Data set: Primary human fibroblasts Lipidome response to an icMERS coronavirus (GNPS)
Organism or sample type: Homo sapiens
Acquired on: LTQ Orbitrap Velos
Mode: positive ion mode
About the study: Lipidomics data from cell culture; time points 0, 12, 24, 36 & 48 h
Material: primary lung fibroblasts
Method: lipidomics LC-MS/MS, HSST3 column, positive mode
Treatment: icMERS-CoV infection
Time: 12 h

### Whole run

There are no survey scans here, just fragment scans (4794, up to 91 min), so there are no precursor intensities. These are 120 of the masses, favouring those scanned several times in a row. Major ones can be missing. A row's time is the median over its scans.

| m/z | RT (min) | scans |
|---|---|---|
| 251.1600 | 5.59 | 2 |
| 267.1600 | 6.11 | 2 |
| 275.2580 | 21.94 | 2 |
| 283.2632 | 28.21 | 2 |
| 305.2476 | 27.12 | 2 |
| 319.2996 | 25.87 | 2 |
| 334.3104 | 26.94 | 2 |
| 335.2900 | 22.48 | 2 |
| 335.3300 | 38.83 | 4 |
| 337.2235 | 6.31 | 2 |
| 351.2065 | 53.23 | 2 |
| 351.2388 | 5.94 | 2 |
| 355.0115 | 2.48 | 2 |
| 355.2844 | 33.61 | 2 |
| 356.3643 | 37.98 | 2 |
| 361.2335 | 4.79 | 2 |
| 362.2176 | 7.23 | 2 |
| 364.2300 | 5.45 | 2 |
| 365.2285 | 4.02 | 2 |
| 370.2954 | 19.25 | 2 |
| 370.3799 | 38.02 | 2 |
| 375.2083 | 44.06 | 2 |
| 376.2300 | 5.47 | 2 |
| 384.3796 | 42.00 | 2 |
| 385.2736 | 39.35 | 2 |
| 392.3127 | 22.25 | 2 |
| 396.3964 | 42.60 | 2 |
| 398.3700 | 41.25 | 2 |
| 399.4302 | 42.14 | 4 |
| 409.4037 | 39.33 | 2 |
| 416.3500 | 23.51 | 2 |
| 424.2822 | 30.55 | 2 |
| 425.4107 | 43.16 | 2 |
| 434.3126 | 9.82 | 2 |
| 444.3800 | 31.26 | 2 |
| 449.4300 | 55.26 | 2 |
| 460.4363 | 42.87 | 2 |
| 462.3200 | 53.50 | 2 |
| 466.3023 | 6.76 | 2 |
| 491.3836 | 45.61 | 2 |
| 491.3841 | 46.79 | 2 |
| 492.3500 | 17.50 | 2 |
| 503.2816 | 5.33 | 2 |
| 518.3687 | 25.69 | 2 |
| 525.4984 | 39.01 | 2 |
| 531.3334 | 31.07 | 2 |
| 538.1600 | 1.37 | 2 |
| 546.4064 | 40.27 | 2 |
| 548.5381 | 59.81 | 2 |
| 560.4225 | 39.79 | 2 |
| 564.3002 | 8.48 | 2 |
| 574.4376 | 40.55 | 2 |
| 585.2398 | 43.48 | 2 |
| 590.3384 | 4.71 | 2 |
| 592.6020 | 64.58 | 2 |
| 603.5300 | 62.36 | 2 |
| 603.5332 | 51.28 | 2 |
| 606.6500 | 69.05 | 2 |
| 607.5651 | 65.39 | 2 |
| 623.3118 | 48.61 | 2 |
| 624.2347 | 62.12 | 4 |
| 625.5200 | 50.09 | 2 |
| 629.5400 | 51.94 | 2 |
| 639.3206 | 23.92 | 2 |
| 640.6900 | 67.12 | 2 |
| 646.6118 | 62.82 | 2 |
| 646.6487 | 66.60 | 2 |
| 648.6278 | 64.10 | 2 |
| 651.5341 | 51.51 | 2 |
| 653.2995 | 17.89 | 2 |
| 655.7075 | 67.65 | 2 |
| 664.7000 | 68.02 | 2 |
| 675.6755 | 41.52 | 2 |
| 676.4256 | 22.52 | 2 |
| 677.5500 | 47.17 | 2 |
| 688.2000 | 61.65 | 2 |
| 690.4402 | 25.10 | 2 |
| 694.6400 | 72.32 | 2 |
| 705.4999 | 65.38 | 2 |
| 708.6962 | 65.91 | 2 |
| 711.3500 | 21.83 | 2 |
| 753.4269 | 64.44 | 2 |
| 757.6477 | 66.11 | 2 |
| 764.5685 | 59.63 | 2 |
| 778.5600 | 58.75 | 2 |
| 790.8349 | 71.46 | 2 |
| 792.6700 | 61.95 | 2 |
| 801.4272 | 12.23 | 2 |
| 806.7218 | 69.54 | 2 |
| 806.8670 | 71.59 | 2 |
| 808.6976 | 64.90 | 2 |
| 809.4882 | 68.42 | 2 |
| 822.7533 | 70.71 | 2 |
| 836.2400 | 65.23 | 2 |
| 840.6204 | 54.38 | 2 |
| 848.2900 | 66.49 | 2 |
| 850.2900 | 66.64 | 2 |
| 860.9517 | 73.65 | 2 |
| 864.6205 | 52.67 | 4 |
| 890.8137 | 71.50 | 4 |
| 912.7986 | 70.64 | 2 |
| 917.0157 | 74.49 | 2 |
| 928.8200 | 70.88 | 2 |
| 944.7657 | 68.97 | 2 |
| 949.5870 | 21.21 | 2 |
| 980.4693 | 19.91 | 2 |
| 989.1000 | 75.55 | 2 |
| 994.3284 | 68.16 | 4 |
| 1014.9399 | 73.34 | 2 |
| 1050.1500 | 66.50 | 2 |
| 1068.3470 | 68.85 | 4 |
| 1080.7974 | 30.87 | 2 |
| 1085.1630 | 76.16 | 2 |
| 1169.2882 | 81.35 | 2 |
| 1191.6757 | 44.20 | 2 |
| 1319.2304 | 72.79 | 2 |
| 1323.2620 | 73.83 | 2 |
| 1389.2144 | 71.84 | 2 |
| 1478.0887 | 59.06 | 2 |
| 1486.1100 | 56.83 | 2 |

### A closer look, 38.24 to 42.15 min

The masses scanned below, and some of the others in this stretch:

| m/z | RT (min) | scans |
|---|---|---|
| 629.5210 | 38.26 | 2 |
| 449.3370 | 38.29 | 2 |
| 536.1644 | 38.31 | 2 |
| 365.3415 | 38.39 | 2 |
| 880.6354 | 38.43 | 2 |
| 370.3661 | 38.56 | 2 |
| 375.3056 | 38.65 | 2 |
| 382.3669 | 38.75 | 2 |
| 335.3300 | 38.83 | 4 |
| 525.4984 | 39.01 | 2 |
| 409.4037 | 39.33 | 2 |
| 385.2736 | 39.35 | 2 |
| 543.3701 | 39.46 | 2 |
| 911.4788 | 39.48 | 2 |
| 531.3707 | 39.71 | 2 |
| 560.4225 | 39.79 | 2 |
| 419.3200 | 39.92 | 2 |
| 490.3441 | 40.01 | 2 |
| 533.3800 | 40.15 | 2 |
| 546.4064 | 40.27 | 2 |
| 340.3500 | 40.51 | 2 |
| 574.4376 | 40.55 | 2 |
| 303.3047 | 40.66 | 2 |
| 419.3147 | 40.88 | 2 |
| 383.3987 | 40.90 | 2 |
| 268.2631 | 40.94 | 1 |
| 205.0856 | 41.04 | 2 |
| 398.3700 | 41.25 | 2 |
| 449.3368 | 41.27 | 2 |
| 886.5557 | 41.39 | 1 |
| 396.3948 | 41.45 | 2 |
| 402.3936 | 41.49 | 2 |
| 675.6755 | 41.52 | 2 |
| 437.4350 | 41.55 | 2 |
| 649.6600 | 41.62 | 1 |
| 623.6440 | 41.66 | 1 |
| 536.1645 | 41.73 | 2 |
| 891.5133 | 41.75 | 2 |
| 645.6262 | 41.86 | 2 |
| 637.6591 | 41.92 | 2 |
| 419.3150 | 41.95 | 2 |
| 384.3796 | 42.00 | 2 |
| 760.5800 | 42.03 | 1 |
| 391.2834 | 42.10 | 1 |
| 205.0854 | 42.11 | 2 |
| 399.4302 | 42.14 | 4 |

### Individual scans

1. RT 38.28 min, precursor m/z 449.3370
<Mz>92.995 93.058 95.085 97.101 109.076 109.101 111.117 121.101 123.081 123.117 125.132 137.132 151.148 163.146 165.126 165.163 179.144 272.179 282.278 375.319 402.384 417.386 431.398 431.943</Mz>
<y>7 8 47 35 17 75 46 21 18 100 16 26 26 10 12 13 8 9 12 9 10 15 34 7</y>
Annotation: Tentative formulas, best first: C26H45N2O4+ 0.43. By mass alone: 165.163 C12H21+, 151.148 C11H19+, 137.132 C10H17+, 125.132 C9H17+, 123.117 C9H15+, 121.101 C9H13+, 111.117 C8H15+, 109.101 C8H13+, 109.076 C6H9N2+, 97.101 C7H13+, 95.085 C7H11+.

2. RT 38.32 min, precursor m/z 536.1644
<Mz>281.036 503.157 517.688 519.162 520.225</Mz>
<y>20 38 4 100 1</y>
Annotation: Reads as siloxane background ion. This scan alone may not settle the call.

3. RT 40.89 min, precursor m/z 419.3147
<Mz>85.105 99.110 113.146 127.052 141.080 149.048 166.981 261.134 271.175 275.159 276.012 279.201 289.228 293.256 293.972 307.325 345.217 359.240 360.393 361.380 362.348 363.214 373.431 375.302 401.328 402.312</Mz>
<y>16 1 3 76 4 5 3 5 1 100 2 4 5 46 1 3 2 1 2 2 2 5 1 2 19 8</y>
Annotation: Composition C26H43O4+; not identified further. This scan alone may not settle the call. Some main peaks are unassigned, so the spectrum may be mixed.

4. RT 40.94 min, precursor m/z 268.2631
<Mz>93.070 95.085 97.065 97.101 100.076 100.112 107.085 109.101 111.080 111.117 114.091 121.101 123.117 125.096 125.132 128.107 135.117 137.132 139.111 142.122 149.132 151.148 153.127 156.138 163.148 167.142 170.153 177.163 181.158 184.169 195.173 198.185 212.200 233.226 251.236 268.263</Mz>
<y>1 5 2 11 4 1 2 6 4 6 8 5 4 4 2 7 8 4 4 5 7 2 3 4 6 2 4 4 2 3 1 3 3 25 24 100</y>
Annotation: Tentatively the lipid FA 17:1 amide (C17H33NO, [M+H]+).
Peak formulas, by exact mass: m/z 93.070 C7H9+; m/z 95.085 C7H11+; m/z 97.065 C6H9O+; m/z 97.101 C7H13+; m/z 100.076 C5H10NO+; m/z 100.112 C6H14N+; m/z 107.085 C8H11+; m/z 109.101 C8H13+; m/z 111.080 C7H11O+; m/z 111.117 C8H15+; m/z 114.091 C6H12NO+; m/z 121.101 C9H13+; m/z 123.117 C9H15+; m/z 125.096 C8H13O+; m/z 125.132 C9H17+; m/z 128.107 C7H14NO+; m/z 135.117 C10H15+; m/z 137.132 C10H17+; m/z 139.111 C9H15O+; m/z 142.122 C8H16NO+; m/z 151.148 C11H19+; m/z 153.127 C10H17O+; m/z 156.138 C9H18NO+; m/z 167.142 C11H19O+; m/z 170.153 C10H20NO+; m/z 181.158 C12H21O+; m/z 184.169 C11H22NO+; m/z 195.173 C13H23O+; m/z 198.185 C12H24NO+; m/z 212.200 C13H26NO+; m/z 233.226 C17H29+; m/z 251.236 C17H31O+; m/z 268.263 precursor

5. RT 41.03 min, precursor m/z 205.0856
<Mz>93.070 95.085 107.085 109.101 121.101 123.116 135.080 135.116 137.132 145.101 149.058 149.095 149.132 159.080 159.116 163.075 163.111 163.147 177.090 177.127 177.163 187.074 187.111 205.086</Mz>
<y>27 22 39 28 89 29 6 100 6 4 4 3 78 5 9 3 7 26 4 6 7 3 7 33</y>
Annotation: Composition C12H13O3+; not identified further.

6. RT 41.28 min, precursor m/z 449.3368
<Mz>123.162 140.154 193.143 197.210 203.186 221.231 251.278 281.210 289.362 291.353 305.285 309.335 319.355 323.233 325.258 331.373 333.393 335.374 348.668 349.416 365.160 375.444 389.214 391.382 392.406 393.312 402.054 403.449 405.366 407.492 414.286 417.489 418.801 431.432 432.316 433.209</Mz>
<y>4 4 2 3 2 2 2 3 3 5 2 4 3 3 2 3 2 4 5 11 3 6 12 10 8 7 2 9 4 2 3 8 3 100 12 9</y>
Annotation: Ion formula probably C26H45N2O4+.

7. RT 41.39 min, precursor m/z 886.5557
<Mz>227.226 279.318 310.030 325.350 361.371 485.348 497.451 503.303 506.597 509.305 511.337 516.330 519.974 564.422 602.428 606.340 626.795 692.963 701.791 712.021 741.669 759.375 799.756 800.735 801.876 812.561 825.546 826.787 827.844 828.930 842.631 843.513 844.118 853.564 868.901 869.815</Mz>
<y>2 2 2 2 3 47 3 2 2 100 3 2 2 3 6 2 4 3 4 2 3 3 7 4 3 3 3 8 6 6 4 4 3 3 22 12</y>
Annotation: Ion formula probably C50H81NO10P+. This ion alone may not settle the call.
Peak formulas, by exact mass: m/z 485.348 C27H49O7+

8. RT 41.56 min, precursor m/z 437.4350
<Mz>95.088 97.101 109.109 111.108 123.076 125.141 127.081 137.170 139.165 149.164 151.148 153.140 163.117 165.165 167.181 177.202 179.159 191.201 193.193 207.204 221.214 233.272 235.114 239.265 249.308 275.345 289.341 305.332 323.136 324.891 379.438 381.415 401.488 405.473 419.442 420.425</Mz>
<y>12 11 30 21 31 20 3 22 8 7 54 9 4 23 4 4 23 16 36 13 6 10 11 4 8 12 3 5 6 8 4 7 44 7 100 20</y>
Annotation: Composition C29H57O2+; not identified further. This scan alone may not settle the call. Some main peaks are unassigned, so the spectrum may be mixed.

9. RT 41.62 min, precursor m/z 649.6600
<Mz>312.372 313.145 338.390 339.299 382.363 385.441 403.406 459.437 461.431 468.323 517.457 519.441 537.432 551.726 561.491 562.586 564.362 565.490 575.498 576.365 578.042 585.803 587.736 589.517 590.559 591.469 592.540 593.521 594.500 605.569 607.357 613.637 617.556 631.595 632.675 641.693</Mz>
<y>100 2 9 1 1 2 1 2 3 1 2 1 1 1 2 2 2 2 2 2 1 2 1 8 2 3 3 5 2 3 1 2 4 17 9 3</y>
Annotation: Ion formula probably C42H85N2O2+. This scan alone may not settle the call. Some main peaks are unassigned, so the spectrum may be mixed.

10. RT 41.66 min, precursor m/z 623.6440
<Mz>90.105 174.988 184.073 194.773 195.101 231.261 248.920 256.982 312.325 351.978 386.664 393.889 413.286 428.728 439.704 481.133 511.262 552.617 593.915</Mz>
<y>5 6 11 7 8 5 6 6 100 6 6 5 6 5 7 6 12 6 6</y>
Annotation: Composition C40H83N2O2+; not identified further. This scan alone may not settle the call.
Peak formulas, by exact mass: m/z 312.325 C20H42NO+

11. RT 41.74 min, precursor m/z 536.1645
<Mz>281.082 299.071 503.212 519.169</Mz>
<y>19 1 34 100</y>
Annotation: Reads as siloxane background ion. This scan alone may not settle the call.

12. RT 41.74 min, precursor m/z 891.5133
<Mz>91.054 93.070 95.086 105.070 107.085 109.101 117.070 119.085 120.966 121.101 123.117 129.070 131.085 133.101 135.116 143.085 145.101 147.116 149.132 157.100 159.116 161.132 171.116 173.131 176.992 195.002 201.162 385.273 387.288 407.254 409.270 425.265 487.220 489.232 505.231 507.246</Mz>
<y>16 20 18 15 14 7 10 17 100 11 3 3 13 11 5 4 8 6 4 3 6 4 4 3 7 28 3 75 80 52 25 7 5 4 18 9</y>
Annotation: Ion formula probably C50H77NaO10P+. Likely class: Glycerophospholipids.
Peak formulas, by exact mass: m/z 91.054 C7H7+; m/z 93.070 C7H9+; m/z 95.086 C7H11+; m/z 105.070 C8H9+; m/z 107.085 C8H11+; m/z 109.101 C8H13+; m/z 117.070 C9H9+; m/z 119.085 C9H11+; m/z 121.101 C9H13+; m/z 131.085 C10H11+; m/z 133.101 C10H13+; m/z 135.116 C10H15+; m/z 143.085 C11H11+; m/z 145.101 C11H13+; m/z 147.116 C11H15+; m/z 159.116 C12H15+; m/z 176.992 C3H7NaO5P+; m/z 195.002 C3H9NaO6P+

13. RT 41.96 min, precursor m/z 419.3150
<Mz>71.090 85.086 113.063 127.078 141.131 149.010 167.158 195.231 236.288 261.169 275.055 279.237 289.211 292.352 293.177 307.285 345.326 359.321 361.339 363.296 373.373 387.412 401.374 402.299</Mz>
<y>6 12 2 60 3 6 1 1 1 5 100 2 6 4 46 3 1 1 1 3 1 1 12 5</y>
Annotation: Composition C26H43O4+; not identified further. This scan alone may not settle the call. Some main peaks are unassigned, so the spectrum may be mixed.

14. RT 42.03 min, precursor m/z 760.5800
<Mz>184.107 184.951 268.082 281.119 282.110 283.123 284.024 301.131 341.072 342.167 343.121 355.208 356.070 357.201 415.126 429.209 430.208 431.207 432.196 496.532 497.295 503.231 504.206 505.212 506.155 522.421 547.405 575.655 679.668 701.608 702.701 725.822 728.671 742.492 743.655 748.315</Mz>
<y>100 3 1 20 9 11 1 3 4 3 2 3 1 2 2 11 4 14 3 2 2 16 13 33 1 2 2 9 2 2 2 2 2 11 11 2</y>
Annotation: Composition C42H83NO8P+; not identified further. This scan alone may not settle the call. Some main peaks are unassigned, so the spectrum may be mixed.

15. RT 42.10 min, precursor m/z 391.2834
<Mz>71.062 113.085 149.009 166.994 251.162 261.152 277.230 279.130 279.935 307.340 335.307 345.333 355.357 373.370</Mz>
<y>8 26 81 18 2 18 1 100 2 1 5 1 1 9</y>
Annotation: Ion formula probably C24H39O4+. This scan alone may not settle the call. Some main peaks are unassigned, so the spectrum may be mixed.

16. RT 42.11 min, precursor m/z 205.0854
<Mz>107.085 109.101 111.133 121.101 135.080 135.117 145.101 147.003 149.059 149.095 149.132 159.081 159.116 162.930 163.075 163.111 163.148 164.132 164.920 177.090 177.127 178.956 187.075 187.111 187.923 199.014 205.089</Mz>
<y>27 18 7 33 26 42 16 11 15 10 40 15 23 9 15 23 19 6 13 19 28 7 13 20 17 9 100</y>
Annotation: Composition C12H13O3+; not identified further.

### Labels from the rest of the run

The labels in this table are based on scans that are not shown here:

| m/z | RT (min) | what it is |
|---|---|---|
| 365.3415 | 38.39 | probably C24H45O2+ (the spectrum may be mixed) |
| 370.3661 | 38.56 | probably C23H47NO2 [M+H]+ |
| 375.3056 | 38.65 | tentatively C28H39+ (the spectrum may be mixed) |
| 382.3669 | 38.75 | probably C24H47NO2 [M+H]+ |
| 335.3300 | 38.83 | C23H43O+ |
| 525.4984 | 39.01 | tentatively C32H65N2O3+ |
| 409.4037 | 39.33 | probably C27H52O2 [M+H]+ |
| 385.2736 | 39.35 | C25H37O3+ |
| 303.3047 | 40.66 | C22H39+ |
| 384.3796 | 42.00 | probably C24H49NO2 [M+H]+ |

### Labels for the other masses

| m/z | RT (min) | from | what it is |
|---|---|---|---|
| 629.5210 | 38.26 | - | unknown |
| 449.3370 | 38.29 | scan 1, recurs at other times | unknown (perhaps background, or a peak's tail) |
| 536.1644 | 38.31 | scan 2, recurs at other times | probably a siloxane background ion (perhaps background, or a peak's tail) |
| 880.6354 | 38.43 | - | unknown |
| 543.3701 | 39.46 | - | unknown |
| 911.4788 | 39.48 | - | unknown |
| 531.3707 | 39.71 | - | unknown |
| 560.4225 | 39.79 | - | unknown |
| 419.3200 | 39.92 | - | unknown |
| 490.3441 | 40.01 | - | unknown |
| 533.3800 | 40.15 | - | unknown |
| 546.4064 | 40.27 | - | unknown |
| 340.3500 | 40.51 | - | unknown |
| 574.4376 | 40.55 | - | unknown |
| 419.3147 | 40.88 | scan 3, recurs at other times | probably C26H43O4+ (the spectrum may be mixed) (perhaps background, or a peak's tail) |
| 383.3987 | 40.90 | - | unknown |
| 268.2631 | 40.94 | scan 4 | tentatively FA 17:1 amide, C17H33NO [M+H]+, usually a lab contaminant |
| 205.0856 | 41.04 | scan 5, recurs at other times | probably C12H13O3+ (perhaps background, or a peak's tail) |
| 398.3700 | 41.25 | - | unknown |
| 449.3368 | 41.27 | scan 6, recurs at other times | tentatively C26H45N2O4+ (perhaps background, or a peak's tail) |
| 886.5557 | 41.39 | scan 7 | tentatively C50H81NO10P+ |
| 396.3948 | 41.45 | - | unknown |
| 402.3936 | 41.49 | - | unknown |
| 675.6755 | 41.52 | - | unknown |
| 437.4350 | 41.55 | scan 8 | probably C29H57O2+ (the spectrum may be mixed) |
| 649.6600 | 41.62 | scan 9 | tentatively C42H85N2O2+ (the spectrum may be mixed) |
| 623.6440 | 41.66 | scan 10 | probably C40H83N2O2+ |
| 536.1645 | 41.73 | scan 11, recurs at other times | probably a siloxane background ion (perhaps background, or a peak's tail) |
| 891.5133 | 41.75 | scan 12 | tentatively C50H77NaO10P+ |
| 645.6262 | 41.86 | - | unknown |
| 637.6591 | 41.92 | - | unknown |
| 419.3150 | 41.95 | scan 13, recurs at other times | probably C26H43O4+ (the spectrum may be mixed) (perhaps background, or a peak's tail) |
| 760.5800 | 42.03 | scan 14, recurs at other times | probably C42H83NO8P+ (the spectrum may be mixed) (perhaps background, or a peak's tail) |
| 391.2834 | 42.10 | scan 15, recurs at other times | tentatively C24H39O4+ (the spectrum may be mixed) (perhaps background, or a peak's tail) |
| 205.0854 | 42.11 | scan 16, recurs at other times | probably C12H13O3+ (perhaps background, or a peak's tail) |
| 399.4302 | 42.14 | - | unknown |